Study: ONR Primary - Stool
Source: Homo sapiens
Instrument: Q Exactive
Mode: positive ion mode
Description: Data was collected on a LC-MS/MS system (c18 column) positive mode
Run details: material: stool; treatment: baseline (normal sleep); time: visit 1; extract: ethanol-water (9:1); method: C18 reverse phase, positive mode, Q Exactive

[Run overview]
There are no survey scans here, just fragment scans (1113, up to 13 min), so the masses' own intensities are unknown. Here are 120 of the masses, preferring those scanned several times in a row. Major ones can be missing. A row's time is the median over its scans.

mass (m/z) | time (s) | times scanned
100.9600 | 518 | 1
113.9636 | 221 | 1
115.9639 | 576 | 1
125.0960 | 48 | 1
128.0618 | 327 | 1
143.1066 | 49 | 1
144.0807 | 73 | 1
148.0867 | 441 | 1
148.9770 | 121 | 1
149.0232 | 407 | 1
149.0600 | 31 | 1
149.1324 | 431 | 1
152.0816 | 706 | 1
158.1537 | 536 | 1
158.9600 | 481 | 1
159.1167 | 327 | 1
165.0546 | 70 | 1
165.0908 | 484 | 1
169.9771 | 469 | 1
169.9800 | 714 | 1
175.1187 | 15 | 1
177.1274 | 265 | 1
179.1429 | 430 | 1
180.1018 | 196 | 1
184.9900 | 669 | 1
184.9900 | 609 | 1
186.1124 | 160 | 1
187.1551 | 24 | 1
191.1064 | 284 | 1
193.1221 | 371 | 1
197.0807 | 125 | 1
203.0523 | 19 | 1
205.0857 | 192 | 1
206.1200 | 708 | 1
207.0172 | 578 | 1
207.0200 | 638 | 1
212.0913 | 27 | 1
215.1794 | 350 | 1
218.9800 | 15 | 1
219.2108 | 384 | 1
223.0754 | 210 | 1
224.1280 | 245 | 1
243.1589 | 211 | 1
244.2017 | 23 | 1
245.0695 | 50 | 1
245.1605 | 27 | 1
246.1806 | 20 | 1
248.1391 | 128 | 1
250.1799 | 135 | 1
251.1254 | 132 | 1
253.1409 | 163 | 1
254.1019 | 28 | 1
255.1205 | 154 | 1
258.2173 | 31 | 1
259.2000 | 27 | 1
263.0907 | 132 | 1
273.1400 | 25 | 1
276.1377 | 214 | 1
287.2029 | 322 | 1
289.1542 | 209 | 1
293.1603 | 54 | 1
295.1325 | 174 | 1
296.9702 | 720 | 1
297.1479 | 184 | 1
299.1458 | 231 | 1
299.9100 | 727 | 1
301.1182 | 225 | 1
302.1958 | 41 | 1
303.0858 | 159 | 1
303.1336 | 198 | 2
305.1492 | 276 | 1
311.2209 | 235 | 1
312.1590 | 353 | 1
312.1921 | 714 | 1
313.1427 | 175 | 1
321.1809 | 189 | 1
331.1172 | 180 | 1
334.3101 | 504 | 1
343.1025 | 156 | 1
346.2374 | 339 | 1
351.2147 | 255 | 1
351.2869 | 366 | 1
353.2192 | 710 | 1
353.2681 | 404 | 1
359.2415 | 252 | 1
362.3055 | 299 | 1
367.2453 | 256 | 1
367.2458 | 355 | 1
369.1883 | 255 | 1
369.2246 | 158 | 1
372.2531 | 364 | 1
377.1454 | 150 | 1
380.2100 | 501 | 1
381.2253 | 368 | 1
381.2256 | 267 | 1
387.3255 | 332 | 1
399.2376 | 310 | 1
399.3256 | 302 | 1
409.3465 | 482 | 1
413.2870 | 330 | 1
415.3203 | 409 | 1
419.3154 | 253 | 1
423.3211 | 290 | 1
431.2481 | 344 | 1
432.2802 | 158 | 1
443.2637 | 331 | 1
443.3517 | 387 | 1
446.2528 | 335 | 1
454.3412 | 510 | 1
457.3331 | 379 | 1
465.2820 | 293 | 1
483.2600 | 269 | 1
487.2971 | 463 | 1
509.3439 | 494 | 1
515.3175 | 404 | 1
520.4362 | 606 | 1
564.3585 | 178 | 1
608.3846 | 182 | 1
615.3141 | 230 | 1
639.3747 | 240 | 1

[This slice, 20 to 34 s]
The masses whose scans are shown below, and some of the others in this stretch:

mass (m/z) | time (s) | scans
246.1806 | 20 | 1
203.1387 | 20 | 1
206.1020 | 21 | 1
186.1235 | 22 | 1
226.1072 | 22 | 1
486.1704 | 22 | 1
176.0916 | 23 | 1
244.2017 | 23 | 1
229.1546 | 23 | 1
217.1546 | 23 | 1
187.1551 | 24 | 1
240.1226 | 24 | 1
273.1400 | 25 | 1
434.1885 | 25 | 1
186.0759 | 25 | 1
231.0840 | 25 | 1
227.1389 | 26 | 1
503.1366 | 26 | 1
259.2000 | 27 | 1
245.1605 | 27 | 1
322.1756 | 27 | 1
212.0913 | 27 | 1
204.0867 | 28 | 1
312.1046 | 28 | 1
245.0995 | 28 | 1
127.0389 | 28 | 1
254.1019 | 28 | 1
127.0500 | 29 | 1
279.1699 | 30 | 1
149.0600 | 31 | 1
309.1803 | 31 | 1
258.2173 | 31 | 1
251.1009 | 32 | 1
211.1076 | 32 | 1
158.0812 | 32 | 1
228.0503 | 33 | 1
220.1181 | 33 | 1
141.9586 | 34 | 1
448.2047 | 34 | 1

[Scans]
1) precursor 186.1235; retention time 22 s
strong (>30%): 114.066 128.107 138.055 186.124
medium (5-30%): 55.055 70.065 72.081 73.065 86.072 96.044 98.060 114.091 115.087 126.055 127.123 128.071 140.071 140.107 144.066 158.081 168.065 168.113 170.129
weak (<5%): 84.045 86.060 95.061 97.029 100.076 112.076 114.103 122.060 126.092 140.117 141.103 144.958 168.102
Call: Likely formula C8H15N3O2 ([M+H]+, ion C8H16N3O2+).
Fragment ions: 55.055 = C4H7+; 70.065 = C4H8N+; 72.081 = C4H10N+; 73.065 = C4H9O+; 84.045 = C4H6NO+; 86.060 = C4H8NO+; 86.072 = C3H8N3+; 95.061 = C5H7N2+ loss of C3H9NO2; 96.044 = C5H6NO+ loss of C3H10N2O; 97.029 = C5H5O2+ loss of C3H11N3; 98.060 = C5H8NO+ loss of C3H8N2O; 100.076 = C5H10NO+ loss of C3H6N2O; 112.076 = C6H10NO+ loss of C2H6N2O; 114.066 = C4H8N3O+ loss of C4H8O; 114.091 = C6H12NO+ loss of C2H4N2O; 114.103 = C5H12N3+ loss of C3H4O2; 115.087 = C5H11N2O+ loss of C3H5NO; 122.060 = C7H8NO+; 126.055 = C6H8NO2+ loss of C2H8N2; 126.092 = C7H12NO+ loss of CH4N2O; 127.123 = C7H15N2+ loss of CHNO2; 128.071 = C6H10NO2+ loss of C2H6N2; 128.107 = C7H14NO+ loss of CH2N2O; 140.071 = C7H10NO2+ loss of CH6N2; 140.117 = C7H14N3+ loss of CH2O2; 141.103 = C7H13N2O+ loss of CH3NO; 168.113 = C8H14N3O+ loss of H2O; 186.124 = C8H16N3O2+ (precursor)

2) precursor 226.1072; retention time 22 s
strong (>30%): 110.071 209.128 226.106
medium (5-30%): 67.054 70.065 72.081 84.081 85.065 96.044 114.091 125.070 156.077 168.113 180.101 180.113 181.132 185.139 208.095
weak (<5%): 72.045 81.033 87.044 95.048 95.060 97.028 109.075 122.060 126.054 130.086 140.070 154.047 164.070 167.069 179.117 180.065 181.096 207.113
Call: Likely formula C11H15NO4 ([M+H]+, ion C11H16NO4+).

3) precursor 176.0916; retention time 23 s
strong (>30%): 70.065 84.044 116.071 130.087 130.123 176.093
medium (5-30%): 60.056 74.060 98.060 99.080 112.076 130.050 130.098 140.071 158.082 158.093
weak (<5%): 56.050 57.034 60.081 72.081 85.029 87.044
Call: Likely formula C7H13NO4 ([M+H]+, ion C7H14NO4+).
Fragment ions: 56.050 = C3H6N+; 57.034 = C3H5O+; 60.081 = C3H10N+; 70.065 = C4H8N+; 72.081 = C4H10N+; 74.060 = C3H8NO+; 84.044 = C4H6NO+ loss of C3H8O3; 85.029 = C4H5O2+ loss of C3H9NO2; 87.044 = C4H7O2+ loss of C3H7NO2; 98.060 = C5H8NO+ loss of C2H6O3; 99.080 = C6H11O+ loss of CH3NO3; 112.076 = C6H10NO+ loss of CH2O2 + H2O; 116.071 = C5H10NO2+ loss of C2H4O2; 130.050 = C5H8NO3+ loss of C2H6O; 130.087 = C6H12NO2+ loss of CH2O2; 140.071 = C7H10NO2+ loss of 2 H2O; 158.082 = C7H12NO3+ loss of H2O; 176.093 = C7H14NO4+ (precursor)

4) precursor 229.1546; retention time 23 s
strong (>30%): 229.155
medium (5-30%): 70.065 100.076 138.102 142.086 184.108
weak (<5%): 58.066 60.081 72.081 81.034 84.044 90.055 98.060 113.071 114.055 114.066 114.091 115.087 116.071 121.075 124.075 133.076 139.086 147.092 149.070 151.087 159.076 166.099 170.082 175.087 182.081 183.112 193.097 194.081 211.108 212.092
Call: Best ion formula, uncertain: C11H21N2O3+.
Fragment ions: 58.066 = C3H8N+; 60.081 = C3H10N+; 70.065 = C4H8N+; 72.081 = C4H10N+; 81.034 = C5H5O+; 84.044 = C4H6NO+; 90.055 = C3H8NO2+; 98.060 = C5H8NO+; 100.076 = C5H10NO+; 113.071 = C5H9N2O+; 114.055 = C5H8NO2+; 114.091 = C6H12NO+; 115.087 = C5H11N2O+; 116.071 = C5H10NO2+; 121.075 = C7H9N2+; 124.075 = C7H10NO+; 133.076 = C8H9N2+; 139.086 = C7H11N2O+ loss of C4H10O2; 142.086 = C7H12NO2+ loss of C4H9NO; 147.092 = C9H11N2+; 149.070 = C8H9N2O+; 151.087 = C8H11N2O+; 159.076 = C6H11N2O3+ loss of C5H10; 166.099 = C10H14O2+•; 170.082 = C8H12NO3+ loss of C3H9N; 183.112 = C9H15N2O2+ loss of C2H6O; 229.155 = C11H21N2O3+ (precursor)

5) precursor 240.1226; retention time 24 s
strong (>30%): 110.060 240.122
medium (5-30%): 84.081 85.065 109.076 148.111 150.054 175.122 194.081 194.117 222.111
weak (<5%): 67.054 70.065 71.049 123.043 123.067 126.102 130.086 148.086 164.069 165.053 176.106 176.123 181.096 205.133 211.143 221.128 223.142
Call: Precursor loses CH2O2 to 194.117, C2H6O to 194.081. Formula candidates: C12H18NO4+ 0.92. Top candidate: [M+H]+ of C12H17NO4. Under C12H18NO4+: assigned product ions: 194.117 C11H16NO2+, 194.081 C10H12NO3+, 130.086 C6H12NO2+, 123.043 C7H7O2+, 110.060 C6H8NO+, 85.065 C5H9O+, 84.081 C5H10N+, 71.049 C4H7O+, 70.065 C4H8N+, 67.054 C5H7+.

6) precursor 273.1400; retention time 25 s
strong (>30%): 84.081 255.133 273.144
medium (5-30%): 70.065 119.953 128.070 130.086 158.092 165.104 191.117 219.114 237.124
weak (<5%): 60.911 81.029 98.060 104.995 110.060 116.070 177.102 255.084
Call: Low-mass fragments fit 130.086 C6H12NO2+, 98.060 C5H8NO+, 84.081 C5H10N+, 70.065 C4H8N+.

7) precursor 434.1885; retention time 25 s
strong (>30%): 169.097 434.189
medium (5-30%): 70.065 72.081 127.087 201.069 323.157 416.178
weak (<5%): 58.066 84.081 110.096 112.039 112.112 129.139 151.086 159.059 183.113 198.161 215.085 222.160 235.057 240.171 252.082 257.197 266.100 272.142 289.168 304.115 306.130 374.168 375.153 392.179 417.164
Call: Likely formula C17H31N5O4S2 ([M+H]+, ion C17H32N5O4S2+). Likely class: Carboxylic acids and derivatives.
Fragment ions: 58.066 = C3H8N+; 70.065 = C4H8N+; 72.081 = C4H10N+; 84.081 = C5H10N+; 110.096 = C7H12N+; 112.039 = C5H6NO2+; 112.112 = C7H14N+; 127.087 = C6H11N2O+; 129.139 = C7H17N2+; 151.086 = C8H11N2O+; 159.059 = C6H11N2OS+; 169.097 = C8H13N2O2+; 183.113 = C9H15N2O2+; 198.161 = C10H20N3O+; 222.160 = C12H20N3O+; 240.171 = C12H22N3O2+; 257.197 = C12H25N4O2+; 266.100 = C9H20N3O2S2+; 289.168 = C12H25N4O2S+; 304.115 = C12H22N3O2S2+; 306.130 = C12H24N3O2S2+; 323.157 = C12H27N4O2S2+; 374.168 = C15H28N5O2S2+ loss of C2H4O2; 375.153 = C15H27N4O3S2+ loss of C2H5NO; 392.179 = C15H30N5O3S2+ loss of C2H2O; 416.178 = C17H30N5O3S2+ loss of H2O; 417.164 = C17H29N4O4S2+ loss of NH3; 434.189 = C17H32N5O4S2+ (precursor)

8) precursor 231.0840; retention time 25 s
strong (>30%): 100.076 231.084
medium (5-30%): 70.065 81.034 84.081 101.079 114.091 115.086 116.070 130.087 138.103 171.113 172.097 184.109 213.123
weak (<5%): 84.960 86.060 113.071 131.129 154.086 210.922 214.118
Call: Low-mass fragments fit 138.103 C7H12N3+, 115.086 C5H11N2O+, 100.076 C5H10NO+, 84.081 C5H10N+, 81.034 C5H5O+, 70.065 C4H8N+.

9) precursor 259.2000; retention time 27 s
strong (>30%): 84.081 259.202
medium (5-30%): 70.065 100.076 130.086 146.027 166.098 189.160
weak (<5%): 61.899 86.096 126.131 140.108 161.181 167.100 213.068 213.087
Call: Low-mass fragments fit 130.086 C6H12NO2+, 100.076 C5H10NO+, 86.096 C5H12N+, 84.081 C5H10N+, 70.065 C4H8N+.

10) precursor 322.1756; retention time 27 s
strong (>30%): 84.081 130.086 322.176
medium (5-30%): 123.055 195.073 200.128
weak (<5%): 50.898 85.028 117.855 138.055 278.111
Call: Best ion formula, uncertain: C16H24N3O4+. This ion alone may not settle the call.
Fragment ions: 84.081 = C5H10N+; 85.028 = C4H5O2+; 123.055 = C6H7N2O+; 130.086 = C6H12NO2+; 138.055 = C7H8NO2+; 200.128 = C10H18NO3+; 322.176 = C16H24N3O4+ (precursor)

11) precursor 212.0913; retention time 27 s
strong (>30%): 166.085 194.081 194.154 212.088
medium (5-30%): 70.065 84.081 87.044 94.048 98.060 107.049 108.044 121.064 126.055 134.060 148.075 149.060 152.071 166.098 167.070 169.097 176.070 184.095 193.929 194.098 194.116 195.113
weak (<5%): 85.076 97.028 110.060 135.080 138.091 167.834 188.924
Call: Precursor loses H2O to 194.081, 2 H2O to 176.070, CH2O2 to 166.085, C2H4O2 to 152.071. Low-mass fragments fit 166.098 C8H12N3O+, 152.071 C8H10NO2+, 138.091 C8H12NO+, 135.080 C9H11O+, 126.055 C6H8NO2+, 121.064 C8H9O+, 110.060 C6H8NO+, 108.044 C6H6NO+, 107.049 C7H7O+, 98.060 C5H8NO+, 97.028 C5H5O2+, 87.044 C4H7O2+, 84.081 C5H10N+, 70.065 C4H8N+.

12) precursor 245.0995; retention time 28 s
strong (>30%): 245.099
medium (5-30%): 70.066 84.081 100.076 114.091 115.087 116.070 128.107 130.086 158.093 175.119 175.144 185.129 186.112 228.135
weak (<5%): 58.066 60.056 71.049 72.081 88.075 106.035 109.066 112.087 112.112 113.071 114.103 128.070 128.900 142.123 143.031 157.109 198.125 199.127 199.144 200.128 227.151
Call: Low-mass fragments fit 128.070 C6H10NO2+, 116.070 C5H10NO2+, 115.087 C5H11N2O+, 114.103 C5H12N3+, 114.091 C6H12NO+, 113.071 C5H9N2O+, 112.087 C5H10N3+, 100.076 C5H10NO+, 88.075 C4H10NO+, 84.081 C5H10N+, 72.081 C4H10N+, 71.049 C4H7O+, 70.066 C4H8N+.

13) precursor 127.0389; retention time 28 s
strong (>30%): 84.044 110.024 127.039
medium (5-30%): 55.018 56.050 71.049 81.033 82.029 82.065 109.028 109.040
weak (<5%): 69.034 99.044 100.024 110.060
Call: Composition C6H7O3+; not identified further.

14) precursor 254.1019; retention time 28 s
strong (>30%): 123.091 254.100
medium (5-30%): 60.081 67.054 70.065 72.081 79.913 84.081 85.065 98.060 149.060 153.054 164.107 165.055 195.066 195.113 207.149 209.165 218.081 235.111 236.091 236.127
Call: Precursor loses H2O to 236.091, 2 H2O to 218.081. Low-mass fragments fit 164.107 C10H14NO+, 153.054 C8H9O3+, 123.091 C7H11N2+, 98.060 C5H8NO+, 85.065 C5H9O+, 84.081 C5H10N+, 72.081 C4H10N+, 70.065 C4H8N+, 67.054 C5H7+, 60.081 C3H10N+.

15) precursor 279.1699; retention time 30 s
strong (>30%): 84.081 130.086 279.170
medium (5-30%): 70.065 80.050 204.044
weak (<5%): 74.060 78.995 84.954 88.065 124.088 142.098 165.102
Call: Best ion formula, uncertain: C15H23N2O3+.
Fragment ions: 70.065 = C4H8N+; 74.060 = C3H8NO+; 80.050 = C5H6N+; 84.081 = C5H10N+; 130.086 = C6H12NO2+; 165.102 = C9H13N2O+; 279.170 = C15H23N2O3+ (precursor)

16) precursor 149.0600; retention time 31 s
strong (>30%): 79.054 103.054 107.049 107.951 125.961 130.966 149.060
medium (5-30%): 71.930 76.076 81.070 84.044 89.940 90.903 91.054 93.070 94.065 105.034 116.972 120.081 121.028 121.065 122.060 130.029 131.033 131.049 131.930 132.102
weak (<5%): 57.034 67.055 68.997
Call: Likely formula C9H8O2 ([M+H]+, ion C9H9O2+).
Fragment ions: 57.034 = C3H5O+ loss of C6H4O; 67.055 = C5H7+ loss of C4H2O2; 68.997 = C3HO2+ loss of C6H8; 79.054 = C6H7+ loss of C3H2O2; 91.054 = C7H7+ loss of C2H2O2; 93.070 = C7H9+ loss of C2O2; 103.054 = C8H7+ loss of CH2O2; 105.034 = C7H5O+ loss of C2H4O; 107.049 = C7H7O+ loss of C2H2O; 121.028 = C7H5O2+ loss of C2H4; 121.065 = C8H9O+ loss of CO; 131.049 = C9H7O+ loss of H2O; 149.060 = C9H9O2+ (precursor)

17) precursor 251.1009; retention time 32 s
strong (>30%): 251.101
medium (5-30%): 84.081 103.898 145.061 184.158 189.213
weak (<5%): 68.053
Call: Low-mass fragments fit 145.061 C5H9N2O3+, 84.081 C5H10N+.

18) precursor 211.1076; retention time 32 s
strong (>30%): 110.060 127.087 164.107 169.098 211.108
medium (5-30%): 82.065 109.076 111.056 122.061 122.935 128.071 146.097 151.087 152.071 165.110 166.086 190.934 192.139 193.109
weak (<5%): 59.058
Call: Composition C10H15N2O3+; not identified further.
Fragment ions: 82.065 = C5H8N+; 109.076 = C6H9N2+; 110.060 = C6H8NO+; 111.056 = C5H7N2O+; 122.061 = C7H8NO+ loss of C3H7NO2; 127.087 = C6H11N2O+ loss of C4H4O2; 128.071 = C6H10NO2+ loss of C4H5NO; 151.087 = C8H11N2O+ loss of C2H4O2; 152.071 = C8H10NO2+ loss of C2H5NO; 166.086 = C9H12NO2+ loss of CH3NO; 169.098 = C8H13N2O2+ loss of C2H2O; 211.108 = C10H15N2O3+ (precursor)

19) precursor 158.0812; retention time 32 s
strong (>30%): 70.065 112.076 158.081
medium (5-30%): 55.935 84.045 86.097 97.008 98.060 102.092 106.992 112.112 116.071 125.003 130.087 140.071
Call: Likely N-acetylproline, CC(=O)N1CCCC1C(=O)O (C7H11NO3, [M+H]+).
Fragment ions: 70.065 = C4H8N+ pyrrolinium (proline/pyrrolidine immonium); 84.045 = C4H6NO+ loss of C3H6O2; 86.097 = C5H12N+ loss of C2O3; 98.060 = C5H8NO+ loss of C2H4O2; 102.092 = C5H12NO+ loss of C2O2; 112.076 = C6H10NO+ loss of CH2O2; 116.071 = C5H10NO2+ loss of C2H2O; 130.087 = C6H12NO2+ loss of CO; 140.071 = C7H10NO2+ loss of H2O; 158.081 = C7H12NO3+ (precursor)
Ranked candidates for C7H11NO3 [M+H]+: N-acetylproline, CC(=O)N1CCCC1C(=O)O, p=0.75; not listed, p=0.25

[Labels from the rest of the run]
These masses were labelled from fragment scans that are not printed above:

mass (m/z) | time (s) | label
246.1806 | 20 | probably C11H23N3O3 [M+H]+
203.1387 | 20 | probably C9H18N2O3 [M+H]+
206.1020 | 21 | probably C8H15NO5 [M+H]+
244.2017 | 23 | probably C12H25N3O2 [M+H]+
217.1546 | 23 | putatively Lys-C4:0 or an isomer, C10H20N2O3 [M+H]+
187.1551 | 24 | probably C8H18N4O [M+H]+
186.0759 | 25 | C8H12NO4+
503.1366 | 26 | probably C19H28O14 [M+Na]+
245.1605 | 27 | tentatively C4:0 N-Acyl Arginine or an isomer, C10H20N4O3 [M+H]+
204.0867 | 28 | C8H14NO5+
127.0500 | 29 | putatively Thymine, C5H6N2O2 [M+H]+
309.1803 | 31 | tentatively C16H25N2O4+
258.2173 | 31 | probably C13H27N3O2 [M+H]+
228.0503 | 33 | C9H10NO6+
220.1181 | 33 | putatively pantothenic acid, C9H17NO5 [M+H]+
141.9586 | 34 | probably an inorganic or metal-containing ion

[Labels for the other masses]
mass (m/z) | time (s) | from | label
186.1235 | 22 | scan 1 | probably C8H15N3O2 [M+H]+
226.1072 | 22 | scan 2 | probably C11H15NO4 [M+H]+
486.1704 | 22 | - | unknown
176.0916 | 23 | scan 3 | probably C7H13NO4 [M+H]+
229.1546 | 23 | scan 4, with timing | probably [M+H-NH3]+ of the molecule that gives 246.1806 (C11H23N3O3)
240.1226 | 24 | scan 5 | unknown
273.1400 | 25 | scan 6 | unknown
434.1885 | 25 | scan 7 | probably C17H31N5O4S2 [M+H]+
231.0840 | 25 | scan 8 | unknown
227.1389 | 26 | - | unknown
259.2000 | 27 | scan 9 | unknown
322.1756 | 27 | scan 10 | tentatively C16H24N3O4+
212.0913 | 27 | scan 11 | unknown
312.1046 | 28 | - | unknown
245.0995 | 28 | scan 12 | unknown
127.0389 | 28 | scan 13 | probably C6H7O3+
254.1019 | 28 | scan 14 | unknown
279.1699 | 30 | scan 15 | tentatively C15H23N2O3+
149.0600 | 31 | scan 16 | probably C9H8O2 [M+H]+
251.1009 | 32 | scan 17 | unknown
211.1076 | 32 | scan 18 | C10H15N2O3+
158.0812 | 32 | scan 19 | likely N-acetylproline, C7H11NO3 [M+H]+
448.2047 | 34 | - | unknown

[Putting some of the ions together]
- At 20 s, 2 masses probably come from one molecule, C11H23N3O3: 246.1806 [M+H]+ and 229.1546 [M+H-NH3]+.